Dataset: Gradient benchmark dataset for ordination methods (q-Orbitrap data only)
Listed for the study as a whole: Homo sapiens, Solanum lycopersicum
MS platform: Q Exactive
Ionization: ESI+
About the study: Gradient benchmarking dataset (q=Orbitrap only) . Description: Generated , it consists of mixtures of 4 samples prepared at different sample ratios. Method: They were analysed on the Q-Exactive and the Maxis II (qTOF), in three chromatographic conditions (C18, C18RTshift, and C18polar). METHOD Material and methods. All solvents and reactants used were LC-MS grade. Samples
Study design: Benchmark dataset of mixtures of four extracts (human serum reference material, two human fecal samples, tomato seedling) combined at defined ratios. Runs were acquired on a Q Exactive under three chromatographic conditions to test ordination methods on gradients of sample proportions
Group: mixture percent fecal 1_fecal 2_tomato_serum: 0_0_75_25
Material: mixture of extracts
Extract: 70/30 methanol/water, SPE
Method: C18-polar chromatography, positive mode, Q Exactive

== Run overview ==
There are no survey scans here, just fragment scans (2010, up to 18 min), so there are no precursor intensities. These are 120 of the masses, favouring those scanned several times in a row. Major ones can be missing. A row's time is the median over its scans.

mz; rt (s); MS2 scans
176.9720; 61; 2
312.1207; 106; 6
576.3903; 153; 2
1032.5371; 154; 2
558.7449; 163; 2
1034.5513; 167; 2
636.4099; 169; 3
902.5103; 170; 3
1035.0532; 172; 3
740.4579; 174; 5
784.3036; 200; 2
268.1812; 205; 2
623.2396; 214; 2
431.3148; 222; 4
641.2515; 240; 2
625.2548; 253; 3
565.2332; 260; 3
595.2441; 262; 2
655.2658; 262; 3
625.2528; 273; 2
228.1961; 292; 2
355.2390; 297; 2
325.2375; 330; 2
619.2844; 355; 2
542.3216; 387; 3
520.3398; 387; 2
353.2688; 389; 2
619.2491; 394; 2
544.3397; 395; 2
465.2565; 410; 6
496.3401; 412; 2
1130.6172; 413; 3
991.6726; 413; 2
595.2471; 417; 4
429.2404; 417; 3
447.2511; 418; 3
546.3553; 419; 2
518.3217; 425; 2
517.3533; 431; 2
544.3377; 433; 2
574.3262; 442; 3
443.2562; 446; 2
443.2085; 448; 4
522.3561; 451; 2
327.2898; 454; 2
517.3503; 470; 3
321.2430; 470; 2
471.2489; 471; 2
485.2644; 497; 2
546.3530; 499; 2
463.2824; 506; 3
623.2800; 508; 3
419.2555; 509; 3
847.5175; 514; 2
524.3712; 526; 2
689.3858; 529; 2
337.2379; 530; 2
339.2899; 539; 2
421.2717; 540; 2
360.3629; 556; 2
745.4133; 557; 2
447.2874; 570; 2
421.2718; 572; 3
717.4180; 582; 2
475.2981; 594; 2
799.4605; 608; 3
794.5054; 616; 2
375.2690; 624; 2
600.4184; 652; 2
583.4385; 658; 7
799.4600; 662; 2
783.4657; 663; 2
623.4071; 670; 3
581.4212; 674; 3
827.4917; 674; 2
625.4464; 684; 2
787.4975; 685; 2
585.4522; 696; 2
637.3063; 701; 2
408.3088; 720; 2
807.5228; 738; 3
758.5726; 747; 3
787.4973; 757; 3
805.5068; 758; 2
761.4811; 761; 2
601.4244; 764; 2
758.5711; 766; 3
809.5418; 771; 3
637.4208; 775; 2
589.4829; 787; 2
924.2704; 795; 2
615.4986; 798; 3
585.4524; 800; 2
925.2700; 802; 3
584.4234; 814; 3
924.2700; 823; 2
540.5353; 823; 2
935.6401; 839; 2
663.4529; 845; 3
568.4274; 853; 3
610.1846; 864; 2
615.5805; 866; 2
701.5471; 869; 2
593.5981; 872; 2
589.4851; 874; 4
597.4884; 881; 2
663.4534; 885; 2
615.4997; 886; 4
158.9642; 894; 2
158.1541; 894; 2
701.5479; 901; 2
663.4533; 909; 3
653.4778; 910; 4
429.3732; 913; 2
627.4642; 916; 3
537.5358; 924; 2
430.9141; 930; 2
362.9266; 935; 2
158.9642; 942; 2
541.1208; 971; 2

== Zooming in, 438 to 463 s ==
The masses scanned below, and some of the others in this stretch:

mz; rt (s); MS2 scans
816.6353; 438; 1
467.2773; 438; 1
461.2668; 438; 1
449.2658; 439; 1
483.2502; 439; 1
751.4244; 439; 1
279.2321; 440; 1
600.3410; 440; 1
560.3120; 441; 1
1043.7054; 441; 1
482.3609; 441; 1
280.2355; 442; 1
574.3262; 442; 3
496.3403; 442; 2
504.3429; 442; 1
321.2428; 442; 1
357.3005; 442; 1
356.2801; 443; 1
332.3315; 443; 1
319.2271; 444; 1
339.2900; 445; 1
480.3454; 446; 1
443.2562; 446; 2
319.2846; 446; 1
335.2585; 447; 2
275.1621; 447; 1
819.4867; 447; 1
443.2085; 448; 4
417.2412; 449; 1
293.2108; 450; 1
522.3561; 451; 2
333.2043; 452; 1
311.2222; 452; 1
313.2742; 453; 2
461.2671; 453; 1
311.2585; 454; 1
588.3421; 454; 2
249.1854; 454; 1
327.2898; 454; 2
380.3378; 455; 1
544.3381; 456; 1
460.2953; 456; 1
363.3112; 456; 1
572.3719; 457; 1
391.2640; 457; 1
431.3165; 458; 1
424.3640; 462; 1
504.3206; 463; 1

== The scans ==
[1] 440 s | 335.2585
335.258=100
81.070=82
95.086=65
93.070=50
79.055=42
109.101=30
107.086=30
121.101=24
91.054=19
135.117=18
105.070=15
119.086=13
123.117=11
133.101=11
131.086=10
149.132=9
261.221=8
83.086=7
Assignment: Ion formula C21H35O3+; adduct and structure open.
Annotated peaks:
  m/z 335.258 precursor
  m/z 261.221 C18H29O+ (C3H6O2 lost)
  m/z 149.132 C11H17+ (C10H18O3 lost)
  m/z 135.117 C10H15+
  m/z 133.101 C10H13+
  m/z 131.086 C10H11+
  m/z 123.117 C9H15+
  m/z 119.086 C9H11+
  m/z 109.101 C8H13+
  m/z 107.086 C8H11+
  m/z 105.070 C8H9+
  m/z 95.086 C7H11+
  m/z 93.070 C7H9+
  m/z 91.054 C7H7+
  m/z 83.086 C6H11+
  m/z 81.070 C6H9+
  m/z 79.055 C6H7+

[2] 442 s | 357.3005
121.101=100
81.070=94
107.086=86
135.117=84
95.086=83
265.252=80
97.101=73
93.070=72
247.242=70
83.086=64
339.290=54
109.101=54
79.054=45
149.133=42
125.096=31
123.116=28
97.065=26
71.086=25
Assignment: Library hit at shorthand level: MG 18:1 | C21H40O4 | [M+H]+. (monoacylglycerol).
Annotated peaks:
  m/z 339.290 C21H39O3+ (H2O lost)
  m/z 265.252 C18H33O+ (C3H8O3 lost)
  m/z 247.242 C18H31+
  m/z 149.133 C11H17+
  m/z 135.117 C10H15+
  m/z 125.096 C8H13O+
  m/z 123.116 C9H15+
  m/z 109.101 C8H13+
  m/z 107.086 C8H11+
  m/z 97.101 C7H13+
  m/z 97.065 C6H9O+
  m/z 95.086 C7H11+
  m/z 93.070 C7H9+
  m/z 83.086 C6H11+
  m/z 81.070 C6H9+
  m/z 79.054 C6H7+

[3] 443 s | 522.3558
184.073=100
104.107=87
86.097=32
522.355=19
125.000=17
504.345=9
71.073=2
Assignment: Level 3: LPC 18:1 | C26H52NO7P | [M+H]+. Double-bond position and branching are not determined.
Annotated peaks:
  m/z 522.355 precursor
  m/z 504.345 C26H51NO6P+ (H2O lost)
  m/z 184.073 C5H15NO4P+
  m/z 125.000 C2H6O4P+
  m/z 104.107 C5H14NO+
  m/z 86.097 C5H12N+

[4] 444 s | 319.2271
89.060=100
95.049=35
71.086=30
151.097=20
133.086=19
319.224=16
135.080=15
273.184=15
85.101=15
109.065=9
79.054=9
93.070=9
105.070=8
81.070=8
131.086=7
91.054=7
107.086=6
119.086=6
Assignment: C20H31O3+; most likely C20H30O3 as [M+H]+. No structure assigned.
Annotated peaks:
  m/z 319.224 precursor
  m/z 273.184 C18H25O2+ (C2H6O lost)
  m/z 135.080 C9H11O+ (C11H20O2 lost)
  m/z 131.086 C10H11+ (C10H20O3 lost)
  m/z 119.086 C9H11+
  m/z 109.065 C7H9O+
  m/z 107.086 C8H11+
  m/z 105.070 C8H9+
  m/z 95.049 C6H7O+
  m/z 93.070 C7H9+
  m/z 91.054 C7H7+
  m/z 85.101 C6H13+
  m/z 81.070 C6H9+
  m/z 79.054 C6H7+
  m/z 71.086 C5H11+

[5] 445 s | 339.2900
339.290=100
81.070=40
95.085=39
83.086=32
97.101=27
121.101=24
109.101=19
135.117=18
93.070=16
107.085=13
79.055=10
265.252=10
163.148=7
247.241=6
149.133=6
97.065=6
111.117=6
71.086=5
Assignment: Elutes with scan 2, and together they fit one molecule, C21H40O4, as [M+H]+ there and [M+H-H2O]+ here. That would make the ion C21H39O3+.
Annotated peaks:
  m/z 339.290 precursor
  m/z 265.252 C18H33O+ (C3H6O2 lost)
  m/z 163.148 C12H19+ (C9H20O3 lost)
  m/z 149.133 C11H17+ (C10H22O3 lost)
  m/z 135.117 C10H15+
  m/z 111.117 C8H15+
  m/z 109.101 C8H13+
  m/z 107.085 C8H11+
  m/z 97.101 C7H13+
  m/z 97.065 C6H9O+
  m/z 95.085 C7H11+
  m/z 93.070 C7H9+
  m/z 83.086 C6H11+
  m/z 81.070 C6H9+
  m/z 79.055 C6H7+
  m/z 71.086 C5H11+

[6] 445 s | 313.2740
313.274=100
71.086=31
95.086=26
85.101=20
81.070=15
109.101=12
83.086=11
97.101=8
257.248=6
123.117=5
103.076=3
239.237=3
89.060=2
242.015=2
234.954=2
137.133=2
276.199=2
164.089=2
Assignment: Ion formula C19H37O3+; adduct and structure open. Class: Glycerolipids.
Annotated peaks:
  m/z 313.274 precursor
  m/z 257.248 C16H33O2+ (C3H4O lost)
  m/z 239.237 C16H31O+ (C3H6O2 lost)
  m/z 137.133 C10H17+ (C9H20O3 lost)
  m/z 123.117 C9H15+ (C10H22O3 lost)
  m/z 109.101 C8H13+
  m/z 103.076 C5H11O2+
  m/z 97.101 C7H13+
  m/z 95.086 C7H11+
  m/z 85.101 C6H13+
  m/z 83.086 C6H11+
  m/z 81.070 C6H9+
  m/z 71.086 C5H11+

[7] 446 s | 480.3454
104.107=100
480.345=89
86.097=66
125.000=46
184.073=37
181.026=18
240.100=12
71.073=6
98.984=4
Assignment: Ion formula C24H51NO6P+; adduct and structure open. Class: Glycerophospholipids.
Annotated peaks:
  m/z 480.345 precursor
  m/z 240.100 C8H19NO5P+
  m/z 184.073 C5H15NO4P+
  m/z 181.026 C5H10O5P+
  m/z 125.000 C2H6O4P+
  m/z 104.107 C5H14NO+
  m/z 86.097 C5H12N+

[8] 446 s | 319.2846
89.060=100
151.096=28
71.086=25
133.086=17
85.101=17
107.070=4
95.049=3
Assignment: Putatively Triethylene Glycol Monododecyl Ether (C18H38O4, [M+H]+): C(COCCO)OCCOCCCCCCCCCCCC Branching and double-bond position are not determined by this spectrum.
Annotated peaks:
  m/z 151.096 C6H15O4+ (C12H24 lost)
  m/z 107.070 C4H11O3+
  m/z 85.101 C6H13+
  m/z 71.086 C5H11+

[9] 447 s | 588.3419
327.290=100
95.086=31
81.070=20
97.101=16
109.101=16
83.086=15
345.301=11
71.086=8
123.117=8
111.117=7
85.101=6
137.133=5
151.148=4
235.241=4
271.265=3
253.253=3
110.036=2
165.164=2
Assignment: A weak lead: SQMG 17:0, C26H50O11S, [M+NH4]+.
Annotated peaks:
  m/z 345.301 C20H41O4+
  m/z 327.290 C20H39O3+
  m/z 151.148 C11H19+
  m/z 137.133 C10H17+
  m/z 123.117 C9H15+
  m/z 111.117 C8H15+
  m/z 109.101 C8H13+
  m/z 97.101 C7H13+
  m/z 95.086 C7H11+
  m/z 85.101 C6H13+
  m/z 83.086 C6H11+
  m/z 81.070 C6H9+
  m/z 71.086 C5H11+

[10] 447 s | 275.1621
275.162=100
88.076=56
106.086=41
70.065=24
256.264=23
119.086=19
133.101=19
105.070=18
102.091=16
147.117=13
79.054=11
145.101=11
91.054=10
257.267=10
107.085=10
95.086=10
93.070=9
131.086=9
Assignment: Small ions: 147.117 C11H15+, 133.101 C10H13+, 119.086 C9H11+, 107.085 C8H11+, 106.086 C4H12NO2+, 105.070 C8H9+, 102.091 C5H12NO+, 95.086 C7H11+, 93.070 C7H9+, 91.054 C7H7+, 88.076 C4H10NO+, 79.054 C6H7+, 70.065 C4H8N+.

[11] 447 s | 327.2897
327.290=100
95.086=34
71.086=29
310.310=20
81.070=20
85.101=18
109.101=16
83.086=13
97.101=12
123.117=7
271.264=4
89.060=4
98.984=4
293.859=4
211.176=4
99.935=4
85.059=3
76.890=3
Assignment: Ion formula C20H39O3+; adduct and structure open.
Annotated peaks:
  m/z 327.290 precursor
  m/z 271.264 C17H35O2+ (C3H4O lost)
  m/z 123.117 C9H15+
  m/z 109.101 C8H13+
  m/z 97.101 C7H13+
  m/z 95.086 C7H11+
  m/z 85.101 C6H13+
  m/z 83.086 C6H11+
  m/z 81.070 C6H9+
  m/z 71.086 C5H11+

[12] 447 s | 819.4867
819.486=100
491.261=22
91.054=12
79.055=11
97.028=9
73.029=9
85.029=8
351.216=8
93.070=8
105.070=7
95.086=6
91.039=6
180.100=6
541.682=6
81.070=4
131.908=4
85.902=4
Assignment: Small ions: 105.070 C8H9+, 97.028 C5H5O2+, 95.086 C7H11+, 93.070 C7H9+, 91.054 C7H7+, 91.039 C3H7O3+, 85.029 C4H5O2+, 81.070 C6H9+, 79.055 C6H7+, 73.029 C3H5O2+.

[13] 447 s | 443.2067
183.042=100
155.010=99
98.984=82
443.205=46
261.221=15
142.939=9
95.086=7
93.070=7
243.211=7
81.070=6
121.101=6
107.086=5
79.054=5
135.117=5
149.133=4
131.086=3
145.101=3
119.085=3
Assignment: Small ions: 107.086 C8H11+, 95.086 C7H11+, 93.070 C7H9+, 81.070 C6H9+.

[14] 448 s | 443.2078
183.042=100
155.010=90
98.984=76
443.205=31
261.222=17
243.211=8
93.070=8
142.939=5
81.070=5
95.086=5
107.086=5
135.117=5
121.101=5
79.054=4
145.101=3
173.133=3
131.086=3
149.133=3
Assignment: Small ions: 135.117 C10H15+, 107.086 C8H11+, 95.086 C7H11+, 93.070 C7H9+, 81.070 C6H9+.

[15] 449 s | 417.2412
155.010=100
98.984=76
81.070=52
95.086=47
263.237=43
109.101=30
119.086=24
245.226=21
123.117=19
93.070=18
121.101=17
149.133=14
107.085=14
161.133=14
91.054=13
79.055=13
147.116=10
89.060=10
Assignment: Tentative composition C21H38O6P+.
Structure candidates for C21H37O6P [M+H]+, most likely first:
  CPA(18:2(9Z,12Z)/0:0), CCCCCC=CCC=CCCCCCCCC(=O)OCC1COP(=O)(O)O1, p=0.43
  something else, p=0.57
Annotated peaks:
  m/z 263.237 C18H31O+ (C3H7O5P lost)
  m/z 245.226 C18H29+ (C3H9O6P lost)
  m/z 161.133 C12H17+
  m/z 155.010 C3H8O5P+
  m/z 149.133 C11H17+
  m/z 147.116 C11H15+
  m/z 123.117 C9H15+
  m/z 119.086 C9H11+
  m/z 109.101 C8H13+
  m/z 107.085 C8H11+
  m/z 98.984 H4O4P+
  m/z 95.086 C7H11+
  m/z 93.070 C7H9+
  m/z 91.054 C7H7+
  m/z 81.070 C6H9+
  m/z 79.055 C6H7+

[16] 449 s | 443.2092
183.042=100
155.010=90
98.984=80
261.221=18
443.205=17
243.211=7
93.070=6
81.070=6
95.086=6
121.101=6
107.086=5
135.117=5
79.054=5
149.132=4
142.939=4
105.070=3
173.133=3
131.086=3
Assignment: Small ions: 135.117 C10H15+, 107.086 C8H11+, 95.086 C7H11+, 93.070 C7H9+, 81.070 C6H9+.

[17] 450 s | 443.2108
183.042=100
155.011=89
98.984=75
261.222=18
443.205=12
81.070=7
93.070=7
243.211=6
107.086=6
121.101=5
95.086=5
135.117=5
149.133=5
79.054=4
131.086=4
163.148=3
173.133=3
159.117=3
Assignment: Small ions: 107.086 C8H11+, 95.086 C7H11+, 93.070 C7H9+, 81.070 C6H9+.

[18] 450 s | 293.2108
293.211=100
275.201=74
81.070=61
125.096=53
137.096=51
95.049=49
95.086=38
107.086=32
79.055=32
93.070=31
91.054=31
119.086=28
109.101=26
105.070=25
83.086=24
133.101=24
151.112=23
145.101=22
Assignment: Ion formula C18H29O3+; adduct and structure open. Class: Fatty Acyls.
Annotated peaks:
  m/z 293.211 precursor
  m/z 275.201 C18H27O2+ (H2O lost)
  m/z 151.112 C10H15O+ (C8H14O2 lost)
  m/z 145.101 C11H13+ (C7H16O3 lost)
  m/z 137.096 C9H13O+ (C9H16O2 lost)
  m/z 133.101 C10H13+ (C8H16O3 lost)
  m/z 125.096 C8H13O+ (C10H16O2 lost)
  m/z 119.086 C9H11+ (C9H18O3 lost)
  m/z 109.101 C8H13+ (C10H16O3 lost)
  m/z 107.086 C8H11+ (C10H18O3 lost)
  m/z 105.070 C8H9+ (C10H20O3 lost)
  m/z 95.086 C7H11+ (C11H18O3 lost)
  m/z 95.049 C6H7O+ (C12H22O2 lost)
  m/z 93.070 C7H9+
  m/z 91.054 C7H7+
  m/z 83.086 C6H11+
  m/z 81.070 C6H9+
  m/z 79.055 C6H7+

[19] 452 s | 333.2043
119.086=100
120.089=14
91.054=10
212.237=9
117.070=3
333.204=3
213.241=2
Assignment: C18H30NaO4+; most likely C18H30O4 as [M+Na]+. No structure assigned.
Annotated peaks:
  m/z 333.204 precursor
  m/z 119.086 C9H11+
  m/z 91.054 C7H7+

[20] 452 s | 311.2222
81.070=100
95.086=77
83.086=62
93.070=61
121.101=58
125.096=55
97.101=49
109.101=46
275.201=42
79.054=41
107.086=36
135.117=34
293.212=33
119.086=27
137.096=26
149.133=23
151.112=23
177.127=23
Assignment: Appears at about the same time as scan 19, and together they fit one molecule, C18H30O4, as [M+Na]+ there and [M+H]+ here. That would make the ion C18H31O4+.
Annotated peaks:
  m/z 293.212 C18H29O3+ (H2O lost)
  m/z 275.201 C18H27O2+ (2 H2O lost)
  m/z 177.127 C12H17O+ (C6H14O3 lost)
  m/z 151.112 C10H15O+ (C8H16O3 lost)
  m/z 149.133 C11H17+ (C7H14O4 lost)
  m/z 137.096 C9H13O+ (C9H18O3 lost)
  m/z 135.117 C10H15+ (C8H16O4 lost)
  m/z 125.096 C8H13O+ (C10H18O3 lost)
  m/z 119.086 C9H11+ (C9H20O4 lost)
  m/z 109.101 C8H13+
  m/z 107.086 C8H11+
  m/z 97.101 C7H13+
  m/z 95.086 C7H11+
  m/z 93.070 C7H9+
  m/z 83.086 C6H11+
  m/z 81.070 C6H9+
  m/z 79.054 C6H7+

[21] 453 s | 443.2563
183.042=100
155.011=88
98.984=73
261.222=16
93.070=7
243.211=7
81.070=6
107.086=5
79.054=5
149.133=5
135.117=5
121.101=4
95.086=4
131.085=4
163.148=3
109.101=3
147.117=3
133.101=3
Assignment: Ion formula C23H40O6P+; adduct and structure open. This ion alone may not settle the call.
Annotated peaks:
  m/z 261.222 C18H29O+ (C5H11O5P lost)
  m/z 243.211 C18H27+
  m/z 183.042 C5H12O5P+
  m/z 155.011 C3H8O5P+
  m/z 149.133 C11H17+
  m/z 135.117 C10H15+
  m/z 107.086 C8H11+
  m/z 98.984 H4O4P+
  m/z 95.086 C7H11+
  m/z 93.070 C7H9+
  m/z 81.070 C6H9+
  m/z 79.054 C6H7+

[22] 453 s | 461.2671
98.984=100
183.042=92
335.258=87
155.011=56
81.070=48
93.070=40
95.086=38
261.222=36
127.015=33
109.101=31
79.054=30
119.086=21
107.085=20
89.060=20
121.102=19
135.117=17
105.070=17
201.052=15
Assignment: Tentatively CCC=CCC=CCC=CCCCCCCCC(=O)OCC(O)COP(=O)(O)OCC or a related isomer (C23H41O7P, [M+H]+). Class: Glycerophospholipids.
Structure candidates for C23H41O7P [M+H]+, most likely first:
  CCC=CCC=CCC=CCCCCCCCC(=O)OCC(O)COP(=O)(O)OCC, p=0.25
  CCC=CCC=CCC=CCCCCCCCC(=O)OC(CO)COP(=O)(O)OCC (in silico), p=0.04
  something else, p=0.71
Annotated peaks:
  m/z 335.258 C21H35O3+ (C2H7O4P lost)
  m/z 261.222 C18H29O+
  m/z 201.052 C5H14O6P+
  m/z 183.042 C5H12O5P+
  m/z 155.011 C3H8O5P+
  m/z 135.117 C10H15+
  m/z 127.015 C2H8O4P+
  m/z 119.086 C9H11+
  m/z 109.101 C8H13+
  m/z 107.085 C8H11+
  m/z 105.070 C8H9+
  m/z 98.984 H4O4P+
  m/z 95.086 C7H11+
  m/z 93.070 C7H9+
  m/z 89.060 C4H9O2+
  m/z 81.070 C6H9+
  m/z 79.054 C6H7+

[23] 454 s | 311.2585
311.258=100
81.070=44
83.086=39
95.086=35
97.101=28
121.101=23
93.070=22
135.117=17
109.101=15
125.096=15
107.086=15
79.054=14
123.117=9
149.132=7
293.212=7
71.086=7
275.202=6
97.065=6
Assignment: Ion formula C19H35O3+; adduct and structure open. Class: Glycerolipids.
Annotated peaks:
  m/z 311.258 precursor
  m/z 149.132 C11H17+ (C8H18O3 lost)
  m/z 135.117 C10H15+ (C9H20O3 lost)
  m/z 125.096 C8H13O+ (C11H22O2 lost)
  m/z 123.117 C9H15+ (C10H20O3 lost)
  m/z 109.101 C8H13+
  m/z 107.086 C8H11+
  m/z 97.101 C7H13+
  m/z 97.065 C6H9O+
  m/z 95.086 C7H11+
  m/z 93.070 C7H9+
  m/z 83.086 C6H11+
  m/z 81.070 C6H9+
  m/z 79.054 C6H7+
  m/z 71.086 C5H11+

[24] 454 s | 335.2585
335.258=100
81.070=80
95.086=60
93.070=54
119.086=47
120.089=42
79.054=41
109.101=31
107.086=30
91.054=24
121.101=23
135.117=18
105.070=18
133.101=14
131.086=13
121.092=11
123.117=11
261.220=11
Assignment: Ion formula C21H35O3+; adduct and structure open.
Annotated peaks:
  m/z 335.258 precursor
  m/z 135.117 C10H15+
  m/z 133.101 C10H13+
  m/z 131.086 C10H11+
  m/z 123.117 C9H15+
  m/z 119.086 C9H11+
  m/z 109.101 C8H13+
  m/z 107.086 C8H11+
  m/z 105.070 C8H9+
  m/z 95.086 C7H11+
  m/z 93.070 C7H9+
  m/z 91.054 C7H7+
  m/z 81.070 C6H9+
  m/z 79.054 C6H7+

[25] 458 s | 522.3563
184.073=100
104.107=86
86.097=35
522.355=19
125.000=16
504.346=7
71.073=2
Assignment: lysophosphatidylcholine; LPC 18:1; C26H52NO7P; [M+H]+. The chain is known only by its carbons and double bonds.
Annotated peaks:
  m/z 522.355 precursor
  m/z 504.346 C26H51NO6P+ (H2O lost)
  m/z 184.073 C5H15NO4P+
  m/z 125.000 C2H6O4P+
  m/z 104.107 C5H14NO+
  m/z 86.097 C5H12N+

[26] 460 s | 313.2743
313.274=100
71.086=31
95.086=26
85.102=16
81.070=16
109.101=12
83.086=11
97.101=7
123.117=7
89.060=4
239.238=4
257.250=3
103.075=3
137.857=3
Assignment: Probably MG 16:0, C19H38O4, as [M+H-H2O]+.
Annotated peaks:
  m/z 313.274 precursor
  m/z 123.117 C9H15+ (C10H22O3 lost)
  m/z 109.101 C8H13+
  m/z 103.075 C5H11O2+
  m/z 97.101 C7H13+
  m/z 95.086 C7H11+
  m/z 85.102 C6H13+
  m/z 83.086 C6H11+
  m/z 81.070 C6H9+
  m/z 71.086 C5H11+

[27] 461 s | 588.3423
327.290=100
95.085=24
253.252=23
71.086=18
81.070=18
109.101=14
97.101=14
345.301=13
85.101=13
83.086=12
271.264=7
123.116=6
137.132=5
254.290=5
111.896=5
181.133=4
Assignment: A weak lead: SQMG 17:0, C26H50O11S, [M+NH4]+.
Annotated peaks:
  m/z 345.301 C20H41O4+
  m/z 327.290 C20H39O3+
  m/z 271.264 C17H35O2+
  m/z 253.252 C17H33O+
  m/z 137.132 C10H17+
  m/z 123.116 C9H15+
  m/z 109.101 C8H13+
  m/z 97.101 C7H13+
  m/z 95.085 C7H11+
  m/z 85.101 C6H13+
  m/z 83.086 C6H11+
  m/z 81.070 C6H9+
  m/z 71.086 C5H11+

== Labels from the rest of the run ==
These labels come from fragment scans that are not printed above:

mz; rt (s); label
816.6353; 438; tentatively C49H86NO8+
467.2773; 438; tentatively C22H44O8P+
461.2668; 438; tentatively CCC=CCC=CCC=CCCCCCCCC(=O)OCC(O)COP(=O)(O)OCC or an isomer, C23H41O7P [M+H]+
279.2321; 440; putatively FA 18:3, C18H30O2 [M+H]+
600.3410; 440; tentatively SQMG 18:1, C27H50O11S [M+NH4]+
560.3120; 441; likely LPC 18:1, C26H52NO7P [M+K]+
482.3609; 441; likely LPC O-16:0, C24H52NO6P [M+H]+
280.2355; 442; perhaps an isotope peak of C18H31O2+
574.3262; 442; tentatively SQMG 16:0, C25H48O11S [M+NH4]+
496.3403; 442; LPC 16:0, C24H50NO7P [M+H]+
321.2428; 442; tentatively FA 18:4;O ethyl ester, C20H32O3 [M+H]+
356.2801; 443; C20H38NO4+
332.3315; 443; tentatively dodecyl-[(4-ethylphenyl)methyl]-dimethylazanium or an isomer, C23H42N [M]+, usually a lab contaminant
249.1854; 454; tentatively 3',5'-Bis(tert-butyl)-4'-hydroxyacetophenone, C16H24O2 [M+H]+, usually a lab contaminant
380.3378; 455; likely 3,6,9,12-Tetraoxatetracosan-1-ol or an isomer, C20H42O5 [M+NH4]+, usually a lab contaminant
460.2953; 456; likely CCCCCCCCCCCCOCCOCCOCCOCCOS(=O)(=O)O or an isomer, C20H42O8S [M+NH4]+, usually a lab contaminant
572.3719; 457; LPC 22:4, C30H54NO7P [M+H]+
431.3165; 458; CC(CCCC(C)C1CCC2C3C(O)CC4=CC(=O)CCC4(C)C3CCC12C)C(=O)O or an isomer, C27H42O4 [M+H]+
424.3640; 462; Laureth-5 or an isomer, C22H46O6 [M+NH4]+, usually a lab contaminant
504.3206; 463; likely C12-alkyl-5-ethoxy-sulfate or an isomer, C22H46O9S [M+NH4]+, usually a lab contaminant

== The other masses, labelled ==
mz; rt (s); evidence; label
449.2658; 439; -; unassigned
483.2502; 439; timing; probably [M+Na]+ of the molecule that gives 461.2668 (tentatively CCC=CCC=CCC=CCCCCCCCC(=O)OCC(O)COP(=O)(O)OCC or an isomer)
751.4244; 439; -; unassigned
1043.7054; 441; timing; probably [2M+H]+ of the molecule that gives 560.3120 (likely LPC 18:1)
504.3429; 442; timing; probably [M+Na]+ of the molecule that gives 482.3609 (likely LPC O-16:0)
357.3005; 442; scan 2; putatively MG 18:1, C21H40O4 [M+H]+
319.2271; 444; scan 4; probably C20H30O3 [M+H]+
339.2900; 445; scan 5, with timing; probably [M+H-H2O]+ of the molecule that gives 357.3005 (putatively MG 18:1)
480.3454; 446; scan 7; C24H51NO6P+
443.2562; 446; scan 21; probably C23H40O6P+
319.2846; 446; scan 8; putatively Triethylene Glycol Monododecyl Ether or an isomer, C18H38O4 [M+H]+, usually a lab contaminant
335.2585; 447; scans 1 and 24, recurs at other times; C21H35O3+ (perhaps background, or a peak's tail)
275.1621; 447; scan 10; unassigned
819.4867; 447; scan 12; unassigned
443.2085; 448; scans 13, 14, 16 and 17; unassigned
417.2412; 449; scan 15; tentatively C21H38O6P+
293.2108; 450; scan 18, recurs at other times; C18H29O3+ (perhaps background, or a peak's tail)
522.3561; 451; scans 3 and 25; LPC 18:1, C26H52NO7P [M+H]+
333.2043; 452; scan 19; probably C18H30O4 [M+Na]+
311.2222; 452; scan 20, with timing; probably [M+H]+ of the molecule that gives 333.2043 (C18H30O4)
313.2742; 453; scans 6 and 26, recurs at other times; likely MG 16:0, C19H38O4 [M+H-H2O]+ (perhaps background, or a peak's tail)
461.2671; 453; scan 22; tentatively CCC=CCC=CCC=CCCCCCCCC(=O)OCC(O)COP(=O)(O)OCC or an isomer, C23H41O7P [M+H]+
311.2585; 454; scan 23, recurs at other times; C19H35O3+ (perhaps background, or a peak's tail)
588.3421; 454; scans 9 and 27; tentatively SQMG 17:0, C26H50O11S [M+NH4]+
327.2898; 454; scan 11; C20H39O3+
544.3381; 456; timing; probably [M+Na]+ of the molecule that gives 522.3561 (LPC 18:1)
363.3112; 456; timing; probably [M+H]+ of the molecule that gives 380.3378 (likely 3,6,9,12-Tetraoxatetracosan-1-ol or an isomer), usually a lab contaminant
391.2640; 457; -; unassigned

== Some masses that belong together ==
- At 438 s, 2 masses probably come from one molecule, tentatively CCC=CCC=CCC=CCCCCCCCC(=O)OCC(O)COP(=O)(O)OCC or an isomer (C23H41O7P): 461.2668 [M+H]+ and 483.2502 [M+Na]+.
- At 441 s, 2 masses probably come from one molecule, likely LPC 18:1 (C26H52NO7P): 560.3120 [M+K]+ and 1043.7054 [2M+H]+.
- At 441 s, 2 masses probably come from one molecule, likely LPC O-16:0 (C24H52NO6P): 482.3609 [M+H]+ and 504.3429 [M+Na]+.
- At 442 s, 2 masses probably come from one molecule, putatively MG 18:1 (C21H40O4): 357.3005 [M+H]+ and 339.2900 [M+H-H2O]+.
- At 451 s, 2 masses probably come from one molecule, LPC 18:1 (C26H52NO7P): 522.3561 [M+H]+ and 544.3381 [M+Na]+.
- At 452 s, 2 masses probably come from one molecule, C18H30O4: 333.2043 [M+Na]+ and 311.2222 [M+H]+.
- At 455 s, 2 masses probably come from one molecule, likely 3,6,9,12-Tetraoxatetracosan-1-ol or an isomer (C20H42O5), usually a lab contaminant: 380.3378 [M+NH4]+ and 363.3112 [M+H]+.